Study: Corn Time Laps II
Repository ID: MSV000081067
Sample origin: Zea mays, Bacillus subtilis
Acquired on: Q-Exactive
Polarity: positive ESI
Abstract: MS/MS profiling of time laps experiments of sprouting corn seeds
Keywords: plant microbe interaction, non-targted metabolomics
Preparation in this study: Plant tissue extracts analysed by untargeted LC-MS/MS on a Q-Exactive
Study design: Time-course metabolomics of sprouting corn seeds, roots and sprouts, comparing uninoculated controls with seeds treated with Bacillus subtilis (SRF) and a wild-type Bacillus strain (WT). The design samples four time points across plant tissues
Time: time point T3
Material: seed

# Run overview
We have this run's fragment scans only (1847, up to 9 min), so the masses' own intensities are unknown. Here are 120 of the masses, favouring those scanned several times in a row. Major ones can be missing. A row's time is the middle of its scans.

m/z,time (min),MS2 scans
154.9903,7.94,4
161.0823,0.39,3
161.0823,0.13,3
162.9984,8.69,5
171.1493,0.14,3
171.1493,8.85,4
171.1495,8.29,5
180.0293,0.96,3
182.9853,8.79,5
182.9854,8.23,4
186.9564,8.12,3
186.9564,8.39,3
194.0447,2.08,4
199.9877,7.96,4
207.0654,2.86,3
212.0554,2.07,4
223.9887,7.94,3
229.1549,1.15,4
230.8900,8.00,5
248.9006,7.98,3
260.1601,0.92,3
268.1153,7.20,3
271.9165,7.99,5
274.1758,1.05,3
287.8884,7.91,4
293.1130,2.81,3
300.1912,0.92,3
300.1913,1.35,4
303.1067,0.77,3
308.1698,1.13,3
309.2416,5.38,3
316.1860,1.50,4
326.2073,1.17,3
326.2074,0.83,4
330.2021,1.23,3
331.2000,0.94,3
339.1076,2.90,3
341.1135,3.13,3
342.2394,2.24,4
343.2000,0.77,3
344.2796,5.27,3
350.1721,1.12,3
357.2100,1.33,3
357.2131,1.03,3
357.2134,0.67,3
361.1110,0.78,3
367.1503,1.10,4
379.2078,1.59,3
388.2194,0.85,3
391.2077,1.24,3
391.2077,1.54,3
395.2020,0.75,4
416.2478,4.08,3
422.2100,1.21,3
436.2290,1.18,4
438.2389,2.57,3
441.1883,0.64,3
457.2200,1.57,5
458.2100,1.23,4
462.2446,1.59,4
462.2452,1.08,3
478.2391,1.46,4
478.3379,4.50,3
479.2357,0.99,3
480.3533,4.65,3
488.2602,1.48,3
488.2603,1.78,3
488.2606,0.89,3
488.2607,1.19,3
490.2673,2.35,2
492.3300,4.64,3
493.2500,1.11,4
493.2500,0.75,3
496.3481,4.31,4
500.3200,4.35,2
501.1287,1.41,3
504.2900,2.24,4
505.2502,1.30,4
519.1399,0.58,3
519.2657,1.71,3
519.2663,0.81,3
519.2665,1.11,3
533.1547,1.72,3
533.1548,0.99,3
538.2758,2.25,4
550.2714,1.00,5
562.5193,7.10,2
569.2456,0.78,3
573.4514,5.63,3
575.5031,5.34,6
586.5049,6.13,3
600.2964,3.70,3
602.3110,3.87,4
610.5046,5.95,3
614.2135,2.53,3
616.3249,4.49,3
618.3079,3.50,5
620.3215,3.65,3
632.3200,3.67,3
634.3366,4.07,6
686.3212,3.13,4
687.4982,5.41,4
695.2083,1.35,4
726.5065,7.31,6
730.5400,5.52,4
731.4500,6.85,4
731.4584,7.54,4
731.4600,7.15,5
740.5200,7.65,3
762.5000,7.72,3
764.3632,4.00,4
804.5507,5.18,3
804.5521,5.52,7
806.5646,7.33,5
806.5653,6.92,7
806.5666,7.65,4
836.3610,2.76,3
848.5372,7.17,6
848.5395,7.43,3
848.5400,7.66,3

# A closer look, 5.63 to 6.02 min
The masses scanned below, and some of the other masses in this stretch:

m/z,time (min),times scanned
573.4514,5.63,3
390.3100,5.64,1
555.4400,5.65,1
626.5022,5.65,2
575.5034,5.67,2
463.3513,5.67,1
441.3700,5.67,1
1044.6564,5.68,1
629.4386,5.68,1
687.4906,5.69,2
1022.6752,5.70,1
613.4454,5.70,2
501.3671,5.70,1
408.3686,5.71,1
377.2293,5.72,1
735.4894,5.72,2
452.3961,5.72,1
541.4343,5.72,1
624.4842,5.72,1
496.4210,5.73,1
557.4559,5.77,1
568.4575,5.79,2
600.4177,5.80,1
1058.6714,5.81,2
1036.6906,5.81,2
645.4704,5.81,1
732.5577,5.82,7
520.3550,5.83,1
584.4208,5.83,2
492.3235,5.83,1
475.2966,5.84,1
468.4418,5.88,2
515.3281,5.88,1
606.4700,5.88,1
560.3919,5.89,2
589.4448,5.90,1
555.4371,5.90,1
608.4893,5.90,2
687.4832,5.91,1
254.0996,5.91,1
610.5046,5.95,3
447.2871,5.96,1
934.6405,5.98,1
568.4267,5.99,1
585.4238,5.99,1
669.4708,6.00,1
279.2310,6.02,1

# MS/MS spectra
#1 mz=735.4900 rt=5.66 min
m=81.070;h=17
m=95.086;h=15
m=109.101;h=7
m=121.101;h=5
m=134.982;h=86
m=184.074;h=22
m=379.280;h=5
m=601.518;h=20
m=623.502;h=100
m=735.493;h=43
Ion formula probably C40H73NaO8P+. Another ion of the same compound would help confirm this.
Peak assignments:
735.493 = C40H73NaO8P+ precursor
379.280 = C21H40NaO4+
134.982 = CH5NaO4P+
121.101 = C9H13+
109.101 = C8H13+
95.086 = C7H11+
81.070 = C6H9+

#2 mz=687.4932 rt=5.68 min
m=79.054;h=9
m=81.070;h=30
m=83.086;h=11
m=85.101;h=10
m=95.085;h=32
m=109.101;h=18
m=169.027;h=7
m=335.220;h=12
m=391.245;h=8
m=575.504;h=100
Ion formula probably C38H72O8P+. Another ion of the same compound would help confirm this.
Peak assignments:
575.504 = C37H67O4+
109.101 = C8H13+
95.085 = C7H11+
85.101 = C6H13+
83.086 = C6H11+
81.070 = C6H9+
79.054 = C6H7+

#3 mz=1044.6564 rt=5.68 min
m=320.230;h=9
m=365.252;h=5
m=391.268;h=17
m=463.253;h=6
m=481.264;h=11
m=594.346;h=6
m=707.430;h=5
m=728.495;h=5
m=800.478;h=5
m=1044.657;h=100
C52H91N7O13, seen as [M+Na]+. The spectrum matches Surfactin B, CC(C)CCCCCCCCC1CC(=O)NC(CCC(=O)O)C(=O)NC(CC(C)C)C(=O)NC(CC(C)C)C(=O)NC(C(C)C)C(=O)NC(CC(=O)O)C(=O)NC(CC(C)C)C(=O)NC(CC(C)C)C(=O)O1 (MSI level 2). The spectrum does not place double bonds or branches.

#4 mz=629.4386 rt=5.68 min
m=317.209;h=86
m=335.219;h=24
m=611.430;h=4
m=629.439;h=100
C36H62NaO7+; most likely C36H62O7 as [M+Na]+. No structure assigned.
Peak assignments:
629.439 = C36H62NaO7+ precursor
611.430 = C36H60NaO6+
335.219 = C18H32NaO4+
317.209 = C18H30NaO3+

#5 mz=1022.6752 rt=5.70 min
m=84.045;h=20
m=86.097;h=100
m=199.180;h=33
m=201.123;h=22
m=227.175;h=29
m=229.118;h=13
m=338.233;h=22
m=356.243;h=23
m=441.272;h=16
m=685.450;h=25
Appears at about the same time as scan 3, and the two masses fit one molecule, C52H91N7O13, as [M+Na]+ there and [M+H]+ here. The ion is then C52H92N7O13+.
Peak assignments:
229.118 = C10H17N2O4+
227.175 = C12H23N2O2+
201.123 = C9H17N2O3+
199.180 = C11H23N2O+
86.097 = C5H12N+
84.045 = C4H6NO+

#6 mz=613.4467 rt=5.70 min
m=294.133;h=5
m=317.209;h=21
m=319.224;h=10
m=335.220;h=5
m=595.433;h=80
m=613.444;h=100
C36H62NaO6+; most likely C36H62O6 as [M+Na]+. No structure assigned.
Peak assignments:
613.444 = C36H62NaO6+ precursor
595.433 = C36H60NaO5+
319.224 = C18H32NaO3+
317.209 = C18H30NaO3+

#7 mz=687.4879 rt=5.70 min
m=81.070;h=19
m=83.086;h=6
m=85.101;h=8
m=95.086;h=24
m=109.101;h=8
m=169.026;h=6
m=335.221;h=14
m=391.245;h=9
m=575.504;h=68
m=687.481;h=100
Fragments with one fitting formula: 109.101 C8H13+, 95.086 C7H11+, 85.101 C6H13+, 83.086 C6H11+, 81.070 C6H9+.

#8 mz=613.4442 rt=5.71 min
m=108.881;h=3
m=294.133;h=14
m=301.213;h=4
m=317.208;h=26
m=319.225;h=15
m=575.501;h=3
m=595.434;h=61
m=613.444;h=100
C36H62NaO6+; most likely C36H62O6 as [M+Na]+. No structure assigned.
Peak assignments:
613.444 = C36H62NaO6+ precursor
595.434 = C36H60NaO5+
319.225 = C18H32NaO3+
317.208 = C18H30NaO3+
301.213 = C18H30NaO2+

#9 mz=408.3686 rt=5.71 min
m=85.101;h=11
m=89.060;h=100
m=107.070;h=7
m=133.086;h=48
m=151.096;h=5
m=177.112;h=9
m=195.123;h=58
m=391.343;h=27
Tentatively 2-[2-[2-(2-tetradecoxyethoxy)ethoxy]ethoxy]ethanol, CCCCCCCCCCCCCCOCCOCCOCCOCCO or a related isomer (C22H46O5, [M+NH4]+).
Peak assignments:
391.343 = C22H47O5+
195.123 = C8H19O5+
151.096 = C6H15O4+
107.070 = C4H11O3+
85.101 = C6H13+

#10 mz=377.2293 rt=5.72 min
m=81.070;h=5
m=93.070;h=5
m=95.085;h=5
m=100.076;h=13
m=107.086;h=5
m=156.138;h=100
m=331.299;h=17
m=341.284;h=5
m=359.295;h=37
Ion formula probably C20H34NaO5+. Another ion of the same compound would help confirm this. Some main peaks are unassigned, so the spectrum may be mixed.

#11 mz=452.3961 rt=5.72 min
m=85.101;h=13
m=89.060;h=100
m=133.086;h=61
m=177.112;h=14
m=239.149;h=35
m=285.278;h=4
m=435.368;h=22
[M+NH4]+ of C24H50O6; probably CCCCCCCCCCCCCCOCCOCCOCCOCCOCCO or a near isomer. Class: Organooxygen compounds.
Peak assignments:
435.368 = C24H51O6+
239.149 = C10H23O6+
85.101 = C6H13+

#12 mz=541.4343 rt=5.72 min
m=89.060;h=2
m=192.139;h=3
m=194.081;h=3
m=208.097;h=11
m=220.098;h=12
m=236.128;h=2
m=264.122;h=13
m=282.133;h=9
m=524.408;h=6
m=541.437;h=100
Ranked ion formulas (unconfirmed): C27H62N2O6P+ 0.63; C29H57N4O5+ 0.23. Under C27H62N2O6P+: peaks explained: 524.408 C27H59NO6P+, 192.139 C12H18NO+. Neutral losses: NH3 to 524.408.

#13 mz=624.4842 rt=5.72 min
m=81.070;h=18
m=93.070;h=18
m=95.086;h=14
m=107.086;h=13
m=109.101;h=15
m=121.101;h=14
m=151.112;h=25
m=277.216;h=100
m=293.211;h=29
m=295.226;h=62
Comes out with scan 4, and the two masses fit one molecule, C36H62O7, as [M+Na]+ there and [M+NH4]+ here. The ion is then C36H66NO7+.
Peak assignments:
295.226 = C18H31O3+
293.211 = C18H29O3+
277.216 = C18H29O2+
151.112 = C10H15O+
121.101 = C9H13+
109.101 = C8H13+
107.086 = C8H11+
95.086 = C7H11+
93.070 = C7H9+
81.070 = C6H9+

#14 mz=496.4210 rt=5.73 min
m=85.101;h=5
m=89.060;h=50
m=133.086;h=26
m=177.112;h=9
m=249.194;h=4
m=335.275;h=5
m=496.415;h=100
Fragments with one fitting formula: 89.060 C4H9O2+, 85.101 C6H13+.

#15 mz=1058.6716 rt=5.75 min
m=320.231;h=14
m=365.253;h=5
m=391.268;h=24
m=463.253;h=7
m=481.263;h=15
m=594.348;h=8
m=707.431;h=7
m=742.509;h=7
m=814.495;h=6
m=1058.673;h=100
C53H93N7NaO13+; most likely C53H93N7O13 as [M+Na]+. No structure assigned.

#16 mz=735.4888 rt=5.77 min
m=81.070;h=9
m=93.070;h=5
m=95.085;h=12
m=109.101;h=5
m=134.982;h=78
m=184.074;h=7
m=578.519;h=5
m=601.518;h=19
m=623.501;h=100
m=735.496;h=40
Fragments with one fitting formula: 109.101 C8H13+, 95.085 C7H11+, 81.070 C6H9+.

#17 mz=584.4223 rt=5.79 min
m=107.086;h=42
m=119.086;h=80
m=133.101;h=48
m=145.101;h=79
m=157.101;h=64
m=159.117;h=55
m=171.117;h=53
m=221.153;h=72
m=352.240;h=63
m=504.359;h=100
Ranked ion formulas (unconfirmed): C36H59NO3P+ 0.11. Fragments with one fitting formula: 171.117 C13H15+, 159.117 C12H15+, 157.101 C12H13+, 145.101 C11H13+, 133.101 C10H13+, 119.086 C9H11+, 107.086 C8H11+.

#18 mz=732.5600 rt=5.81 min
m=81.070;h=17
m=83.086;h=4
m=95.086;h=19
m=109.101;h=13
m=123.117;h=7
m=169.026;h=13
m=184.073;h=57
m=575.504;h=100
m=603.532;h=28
Fragments with one fitting formula: 123.117 C9H15+, 109.101 C8H13+, 95.086 C7H11+, 81.070 C6H9+.

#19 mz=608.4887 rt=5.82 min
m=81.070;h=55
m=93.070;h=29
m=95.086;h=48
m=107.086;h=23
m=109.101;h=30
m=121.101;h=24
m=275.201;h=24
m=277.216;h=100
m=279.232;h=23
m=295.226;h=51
Ion formula probably C36H66NO6+.
Peak assignments:
295.226 = C18H31O3+
279.232 = C18H31O2+
277.216 = C18H29O2+
275.201 = C18H27O2+
121.101 = C9H13+
109.101 = C8H13+
107.086 = C8H11+
95.086 = C7H11+
93.070 = C7H9+
81.070 = C6H9+

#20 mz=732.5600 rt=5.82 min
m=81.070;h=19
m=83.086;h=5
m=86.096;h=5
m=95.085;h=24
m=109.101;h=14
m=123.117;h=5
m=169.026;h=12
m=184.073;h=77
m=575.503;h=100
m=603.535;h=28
Fragments with one fitting formula: 109.101 C8H13+, 95.085 C7H11+, 86.096 C5H12N+, 81.070 C6H9+.

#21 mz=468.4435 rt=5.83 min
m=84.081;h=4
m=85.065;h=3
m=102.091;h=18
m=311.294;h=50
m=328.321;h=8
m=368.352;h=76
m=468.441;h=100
[M+H]+ of C29H57NO3; probably CCCCCCCCCCCCCCCCCC(=O)OCCN1C(C)(C)CC(O)CC1(C)C or a near isomer.
Peak assignments:
468.441 = C29H58NO3+ precursor
368.352 = C23H46NO2+
328.321 = C20H42NO2+
311.294 = C20H39O2+
102.091 = C5H12NO+
85.065 = C5H9O+
84.081 = C5H10N+

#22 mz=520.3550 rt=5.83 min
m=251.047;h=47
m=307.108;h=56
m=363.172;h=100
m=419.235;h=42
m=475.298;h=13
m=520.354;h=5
Tentatively bis(2,4-ditert-butylphenyl) ethyl phosphate, CCOP(=O)(Oc1ccc(C(C)(C)C)cc1C(C)(C)C)Oc1ccc(C(C)(C)C)cc1C(C)(C)C (C30H47O4P, [M+NH4]+).
Candidates for C30H47O4P [M+NH4]+, with the chance of each:
bis(2,4-ditert-butylphenyl) ethyl phosphate, CCOP(=O)(Oc1ccc(C(C)(C)C)cc1C(C)(C)C)Oc1ccc(C(C)(C)C)cc1C(C)(C)C 65%
none of these 35%
Peak assignments:
520.354 = C30H51NO4P+ precursor
475.298 = C28H44O4P+
419.235 = C24H36O4P+
363.172 = C20H28O4P+
307.108 = C16H20O4P+
251.047 = C12H12O4P+

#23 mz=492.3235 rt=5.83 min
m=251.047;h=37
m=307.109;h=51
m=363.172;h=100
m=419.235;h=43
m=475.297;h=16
Tentatively bis(2,4-ditert-butylphenyl) hydrogen phosphate, CC(C)(C)c1ccc(OP(=O)(O)Oc2ccc(C(C)(C)C)cc2C(C)(C)C)c(C(C)(C)C)c1 (C28H43O4P, [M+NH4]+).
Candidates for C28H43O4P [M+NH4]+, with the chance of each:
bis(2,4-ditert-butylphenyl) hydrogen phosphate, CC(C)(C)c1ccc(OP(=O)(O)Oc2ccc(C(C)(C)C)cc2C(C)(C)C)c(C(C)(C)C)c1 64%
bis(2,6-ditert-butylphenyl) hydrogen phosphate, CC(C)(C)c1cccc(C(C)(C)C)c1OP(=O)(O)Oc1c(C(C)(C)C)cccc1C(C)(C)C 4%
bis(3,5-ditert-butylphenyl) hydrogen phosphate, CC(C)(C)c1cc(OP(=O)(O)Oc2cc(C(C)(C)C)cc(C(C)(C)C)c2)cc(C(C)(C)C)c1 3%
none of these 29%
Peak assignments:
475.297 = C28H44O4P+
419.235 = C24H36O4P+
363.172 = C20H28O4P+
307.109 = C16H20O4P+
251.047 = C12H12O4P+

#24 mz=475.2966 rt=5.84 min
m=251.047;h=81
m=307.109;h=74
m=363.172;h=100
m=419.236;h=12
Appears at about the same time as scan 23, and the two masses fit one molecule, C28H43O4P, as [M+NH4]+ there and [M+H]+ here. Tentatively bis(2,4-ditert-butylphenyl) hydrogen phosphate, CC(C)(C)c1ccc(OP(=O)(O)Oc2ccc(C(C)(C)C)cc2C(C)(C)C)c(C(C)(C)C)c1 (C28H43O4P, [M+H]+). Class: Organic phosphoric acids and derivatives.
Candidates for C28H43O4P [M+H]+, with the chance of each:
bis(2,4-ditert-butylphenyl) hydrogen phosphate, CC(C)(C)c1ccc(OP(=O)(O)Oc2ccc(C(C)(C)C)cc2C(C)(C)C)c(C(C)(C)C)c1 59%
none of these 41%
Peak assignments:
419.236 = C24H36O4P+
363.172 = C20H28O4P+
307.109 = C16H20O4P+
251.047 = C12H12O4P+

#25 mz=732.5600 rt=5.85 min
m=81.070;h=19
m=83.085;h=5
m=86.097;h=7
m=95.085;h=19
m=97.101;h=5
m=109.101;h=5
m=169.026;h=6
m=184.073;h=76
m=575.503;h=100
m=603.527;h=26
Fragments with one fitting formula: 95.085 C7H11+, 86.097 C5H12N+, 83.085 C6H11+, 81.070 C6H9+.

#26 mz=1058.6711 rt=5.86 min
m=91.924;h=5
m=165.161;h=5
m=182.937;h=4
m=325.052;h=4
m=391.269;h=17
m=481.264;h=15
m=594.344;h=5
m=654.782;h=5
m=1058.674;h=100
Tentatively Pumilacidin B, CC(C)CCCCCCCCCC1CC(=O)NC(CCC(=O)O)C(=O)NC(CC(C)C)C(=O)NC(CC(C)C)C(=O)NC(CC(C)C)C(=O)NC(CC(=O)O)C(=O)NC(CC(C)C)C(=O)NC(C(C)C)C(=O)O1 or a related isomer (C53H93N7O13, [M+Na]+). Class: Peptidomimetics.

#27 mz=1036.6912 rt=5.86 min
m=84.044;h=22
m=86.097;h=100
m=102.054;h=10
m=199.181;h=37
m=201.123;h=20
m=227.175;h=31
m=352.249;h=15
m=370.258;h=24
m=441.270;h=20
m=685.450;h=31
Appears at about the same time as scan 26, and the two masses fit one molecule, C53H93N7O13, as [M+Na]+ there and [M+H]+ here. That would make the ion C53H94N7O13+.
Peak assignments:
227.175 = C12H23N2O2+
201.123 = C9H17N2O3+
199.181 = C11H23N2O+
102.054 = C4H8NO2+
86.097 = C5H12N+
84.044 = C4H6NO+

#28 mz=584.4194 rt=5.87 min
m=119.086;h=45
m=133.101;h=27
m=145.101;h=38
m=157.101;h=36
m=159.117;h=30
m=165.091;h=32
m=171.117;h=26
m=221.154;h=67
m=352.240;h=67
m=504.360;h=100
Fragments with one fitting formula: 171.117 C13H15+, 159.117 C12H15+, 157.101 C12H13+, 145.101 C11H13+, 133.101 C10H13+, 119.086 C9H11+.

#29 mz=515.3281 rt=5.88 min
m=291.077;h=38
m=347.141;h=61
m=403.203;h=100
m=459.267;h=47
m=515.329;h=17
C31H48O4P+; most likely C31H47O4P as [M+H]+. No structure assigned.
Peak assignments:
515.329 = C31H48O4P+ precursor
459.267 = C27H40O4P+
403.203 = C23H32O4P+
347.141 = C19H24O4P+
291.077 = C15H16O4P+

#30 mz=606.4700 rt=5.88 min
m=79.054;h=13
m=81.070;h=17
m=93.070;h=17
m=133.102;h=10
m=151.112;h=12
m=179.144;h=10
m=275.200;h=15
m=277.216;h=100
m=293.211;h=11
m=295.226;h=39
C36H64NO6+; most likely C36H60O6 as [M+NH4]+. No structure assigned.
Peak assignments:
295.226 = C18H31O3+
293.211 = C18H29O3+
277.216 = C18H29O2+
275.200 = C18H27O2+
179.144 = C12H19O+
151.112 = C10H15O+
133.102 = C10H13+
93.070 = C7H9+
81.070 = C6H9+
79.054 = C6H7+

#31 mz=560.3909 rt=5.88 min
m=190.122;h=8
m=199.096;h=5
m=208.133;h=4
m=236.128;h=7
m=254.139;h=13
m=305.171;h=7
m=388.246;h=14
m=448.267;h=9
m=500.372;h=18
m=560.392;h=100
Ion formula probably C31H55NNaO6+. Another ion of the same compound would help confirm this.
Peak assignments:
560.392 = C31H55NNaO6+ precursor
500.372 = C29H51NNaO4+
448.267 = C23H39NNaO6+
388.246 = C21H35NNaO4+
305.171 = C16H26NaO4+
254.139 = C13H20NO4+
236.128 = C13H18NO3+
208.133 = C12H18NO2+
199.096 = C10H15O4+
190.122 = C12H16NO+

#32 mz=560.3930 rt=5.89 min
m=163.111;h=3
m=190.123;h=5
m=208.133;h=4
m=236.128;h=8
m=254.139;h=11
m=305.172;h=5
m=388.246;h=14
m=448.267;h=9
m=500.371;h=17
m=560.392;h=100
Ion formula probably C31H55NNaO6+. Another ion of the same compound would help confirm this.
Peak assignments:
560.392 = C31H55NNaO6+ precursor
500.371 = C29H51NNaO4+
448.267 = C23H39NNaO6+
388.246 = C21H35NNaO4+
305.172 = C16H26NaO4+
254.139 = C13H20NO4+
236.128 = C13H18NO3+
208.133 = C12H18NO2+
190.123 = C12H16NO+
163.111 = C11H15O+

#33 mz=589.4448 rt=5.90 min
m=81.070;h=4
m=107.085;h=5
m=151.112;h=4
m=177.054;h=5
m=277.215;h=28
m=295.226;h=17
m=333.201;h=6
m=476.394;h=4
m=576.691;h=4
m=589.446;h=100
Comes out with scan 30, and together they fit one molecule, C36H60O6, as [M+NH4]+ there and [M+H]+ here. So this ion is probably C36H61O6+.
Peak assignments:
589.446 = C36H61O6+ precursor
295.226 = C18H31O3+
277.215 = C18H29O2+
177.054 = C10H9O3+
151.112 = C10H15O+
107.085 = C8H11+
81.070 = C6H9+

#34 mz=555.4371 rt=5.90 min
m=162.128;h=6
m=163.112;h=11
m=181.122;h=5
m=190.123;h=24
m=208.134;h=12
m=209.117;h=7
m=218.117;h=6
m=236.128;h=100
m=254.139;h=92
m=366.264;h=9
Ion formula probably C31H59N2O6+.
Peak assignments:
366.264 = C21H36NO4+
254.139 = C13H20NO4+
236.128 = C13H18NO3+
218.117 = C13H16NO2+
209.117 = C12H17O3+
208.134 = C12H18NO2+
190.123 = C12H16NO+
181.122 = C11H17O2+
163.112 = C11H15O+
162.128 = C11H16N+

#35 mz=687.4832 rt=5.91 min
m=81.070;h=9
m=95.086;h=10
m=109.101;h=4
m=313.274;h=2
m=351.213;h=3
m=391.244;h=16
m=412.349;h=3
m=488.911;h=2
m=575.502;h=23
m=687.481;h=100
Fragments with one fitting formula: 109.101 C8H13+, 95.086 C7H11+, 81.070 C6H9+.

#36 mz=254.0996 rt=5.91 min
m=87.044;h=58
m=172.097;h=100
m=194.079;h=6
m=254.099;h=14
Tentatively 2-[acetyl(2-acetyloxyethyl)amino]ethyl acetate, CC(=O)OCCN(CCOC(C)=O)C(C)=O (C10H17NO5, [M+Na]+).
Candidates for C10H17NO5 [M+Na]+, with the chance of each:
2-[acetyl(2-acetyloxyethyl)amino]ethyl acetate, CC(=O)OCCN(CCOC(C)=O)C(C)=O 65%
none of these 35%
Peak assignments:
254.099 = C10H17NNaO5+ precursor
194.079 = C8H13NNaO3+
172.097 = C8H14NO3+
87.044 = C4H7O2+

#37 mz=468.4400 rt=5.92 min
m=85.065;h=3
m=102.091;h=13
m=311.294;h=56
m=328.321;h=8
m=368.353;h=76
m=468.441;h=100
[M+H]+ of C29H57NO3; probably CCCCCCCCCCCCCCCCCC(=O)OCCN1C(C)(C)CC(O)CC1(C)C or a near isomer.
Peak assignments:
468.441 = C29H58NO3+ precursor
368.353 = C23H46NO2+
328.321 = C20H42NO2+
311.294 = C20H39O2+
102.091 = C5H12NO+
85.065 = C5H9O+

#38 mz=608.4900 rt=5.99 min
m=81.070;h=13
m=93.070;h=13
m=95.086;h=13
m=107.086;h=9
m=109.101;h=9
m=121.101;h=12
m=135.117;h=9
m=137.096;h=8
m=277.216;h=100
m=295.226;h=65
Ion formula probably C36H66NO6+.
Peak assignments:
295.226 = C18H31O3+
277.216 = C18H29O2+
137.096 = C9H13O+
135.117 = C10H15+
121.101 = C9H13+
109.101 = C8H13+
107.086 = C8H11+
95.086 = C7H11+
93.070 = C7H9+
81.070 = C6H9+

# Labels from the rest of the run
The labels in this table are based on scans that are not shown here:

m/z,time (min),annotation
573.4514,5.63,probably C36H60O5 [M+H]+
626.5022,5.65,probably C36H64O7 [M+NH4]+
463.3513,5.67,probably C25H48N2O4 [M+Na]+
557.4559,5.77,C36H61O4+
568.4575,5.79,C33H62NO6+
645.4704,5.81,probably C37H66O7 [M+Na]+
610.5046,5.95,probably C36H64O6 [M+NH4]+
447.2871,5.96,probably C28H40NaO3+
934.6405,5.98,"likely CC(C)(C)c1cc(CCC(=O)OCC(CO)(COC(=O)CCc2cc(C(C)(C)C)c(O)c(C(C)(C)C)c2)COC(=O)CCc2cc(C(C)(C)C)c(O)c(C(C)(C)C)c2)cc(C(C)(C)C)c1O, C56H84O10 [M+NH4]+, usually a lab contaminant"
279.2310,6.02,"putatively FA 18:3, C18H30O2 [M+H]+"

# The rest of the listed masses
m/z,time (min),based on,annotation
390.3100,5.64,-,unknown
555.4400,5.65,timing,probably [M+H-H2O]+ of the molecule that gives 573.4514 (C36H60O5)
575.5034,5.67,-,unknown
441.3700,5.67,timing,probably [M+H]+ of the molecule that gives 463.3513 (C25H48N2O4)
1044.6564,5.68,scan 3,"putatively Surfactin B or an isomer, C52H91N7O13 [M+Na]+"
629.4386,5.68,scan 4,probably C36H62O7 [M+Na]+
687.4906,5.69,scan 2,tentatively C38H72O8P+
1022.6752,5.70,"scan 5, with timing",probably [M+H]+ of the molecule that gives 1044.6564 (putatively Surfactin B or an isomer)
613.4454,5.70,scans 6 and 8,probably C36H62O6 [M+Na]+
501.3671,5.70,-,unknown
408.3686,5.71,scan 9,"tentatively 2-[2-[2-(2-tetradecoxyethoxy)ethoxy]ethoxy]ethanol or an isomer, C22H46O5 [M+NH4]+, usually a lab contaminant"
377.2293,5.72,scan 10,tentatively C20H34NaO5+ (the spectrum may be mixed)
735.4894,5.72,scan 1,tentatively C40H73NaO8P+
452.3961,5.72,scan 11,"likely CCCCCCCCCCCCCCOCCOCCOCCOCCOCCO or an isomer, C24H50O6 [M+NH4]+, usually a lab contaminant"
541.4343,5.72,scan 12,unknown
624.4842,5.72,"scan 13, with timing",probably [M+NH4]+ of the molecule that gives 629.4386 (C36H62O7)
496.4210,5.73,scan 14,unknown
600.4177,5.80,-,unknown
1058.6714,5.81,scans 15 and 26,"tentatively Pumilacidin B or an isomer, C53H93N7O13 [M+Na]+"
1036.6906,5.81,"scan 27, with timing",probably [M+H]+ of the molecule that gives 1058.6714 (tentatively Pumilacidin B or an isomer)
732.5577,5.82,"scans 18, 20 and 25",unknown
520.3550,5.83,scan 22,"tentatively bis(2,4-ditert-butylphenyl) ethyl phosphate, C30H47O4P [M+NH4]+, usually a lab contaminant"
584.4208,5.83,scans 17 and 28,unknown
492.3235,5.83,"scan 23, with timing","probably [M+NH4]+ of the molecule that gives 475.2966 (C28H43O4P), usually a lab contaminant"
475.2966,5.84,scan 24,"tentatively bis(2,4-ditert-butylphenyl) hydrogen phosphate, C28H43O4P [M+H]+, usually a lab contaminant"
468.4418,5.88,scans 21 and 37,"likely CCCCCCCCCCCCCCCCCC(=O)OCCN1C(C)(C)CC(O)CC1(C)C or an isomer, C29H57NO3 [M+H]+, usually a lab contaminant"
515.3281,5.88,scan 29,probably C31H47O4P [M+H]+
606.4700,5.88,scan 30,probably C36H60O6 [M+NH4]+
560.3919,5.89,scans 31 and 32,tentatively C31H55NNaO6+
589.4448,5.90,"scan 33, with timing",probably [M+H]+ of the molecule that gives 606.4700 (C36H60O6)
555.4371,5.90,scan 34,tentatively C31H59N2O6+
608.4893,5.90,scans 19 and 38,tentatively C36H66NO6+
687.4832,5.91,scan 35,unknown
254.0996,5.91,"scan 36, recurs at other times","tentatively 2-[acetyl(2-acetyloxyethyl)amino]ethyl acetate, C10H17NO5 [M+Na]+, usually a lab contaminant (perhaps background, or a peak's tail)"
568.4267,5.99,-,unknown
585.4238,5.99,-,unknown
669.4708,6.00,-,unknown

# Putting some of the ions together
- At 5.63 min, 2 masses probably come from one molecule, C36H60O5: 573.4514 [M+H]+ and 555.4400 [M+H-H2O]+.
- At 5.67 min, 2 masses probably come from one molecule, C25H48N2O4: 463.3513 [M+Na]+ and 441.3700 [M+H]+.
- At 5.68 min, 2 masses probably come from one molecule, putatively Surfactin B or an isomer (C52H91N7O13): 1044.6564 [M+Na]+ and 1022.6752 [M+H]+.
- At 5.68 min, 2 masses probably come from one molecule, C36H62O7: 629.4386 [M+Na]+ and 624.4842 [M+NH4]+.
- At 5.81 min, 2 masses probably come from one molecule, tentatively Pumilacidin B or an isomer (C53H93N7O13): 1058.6714 [M+Na]+ and 1036.6906 [M+H]+.
- At 5.84 min, 2 masses probably come from one molecule, tentatively bis(2,4-ditert-butylphenyl) hydrogen phosphate (C28H43O4P), usually a lab contaminant: 475.2966 [M+H]+ and 492.3235 [M+NH4]+.
- At 5.88 min, 2 masses probably come from one molecule, C36H60O6: 606.4700 [M+NH4]+ and 589.4448 [M+H]+.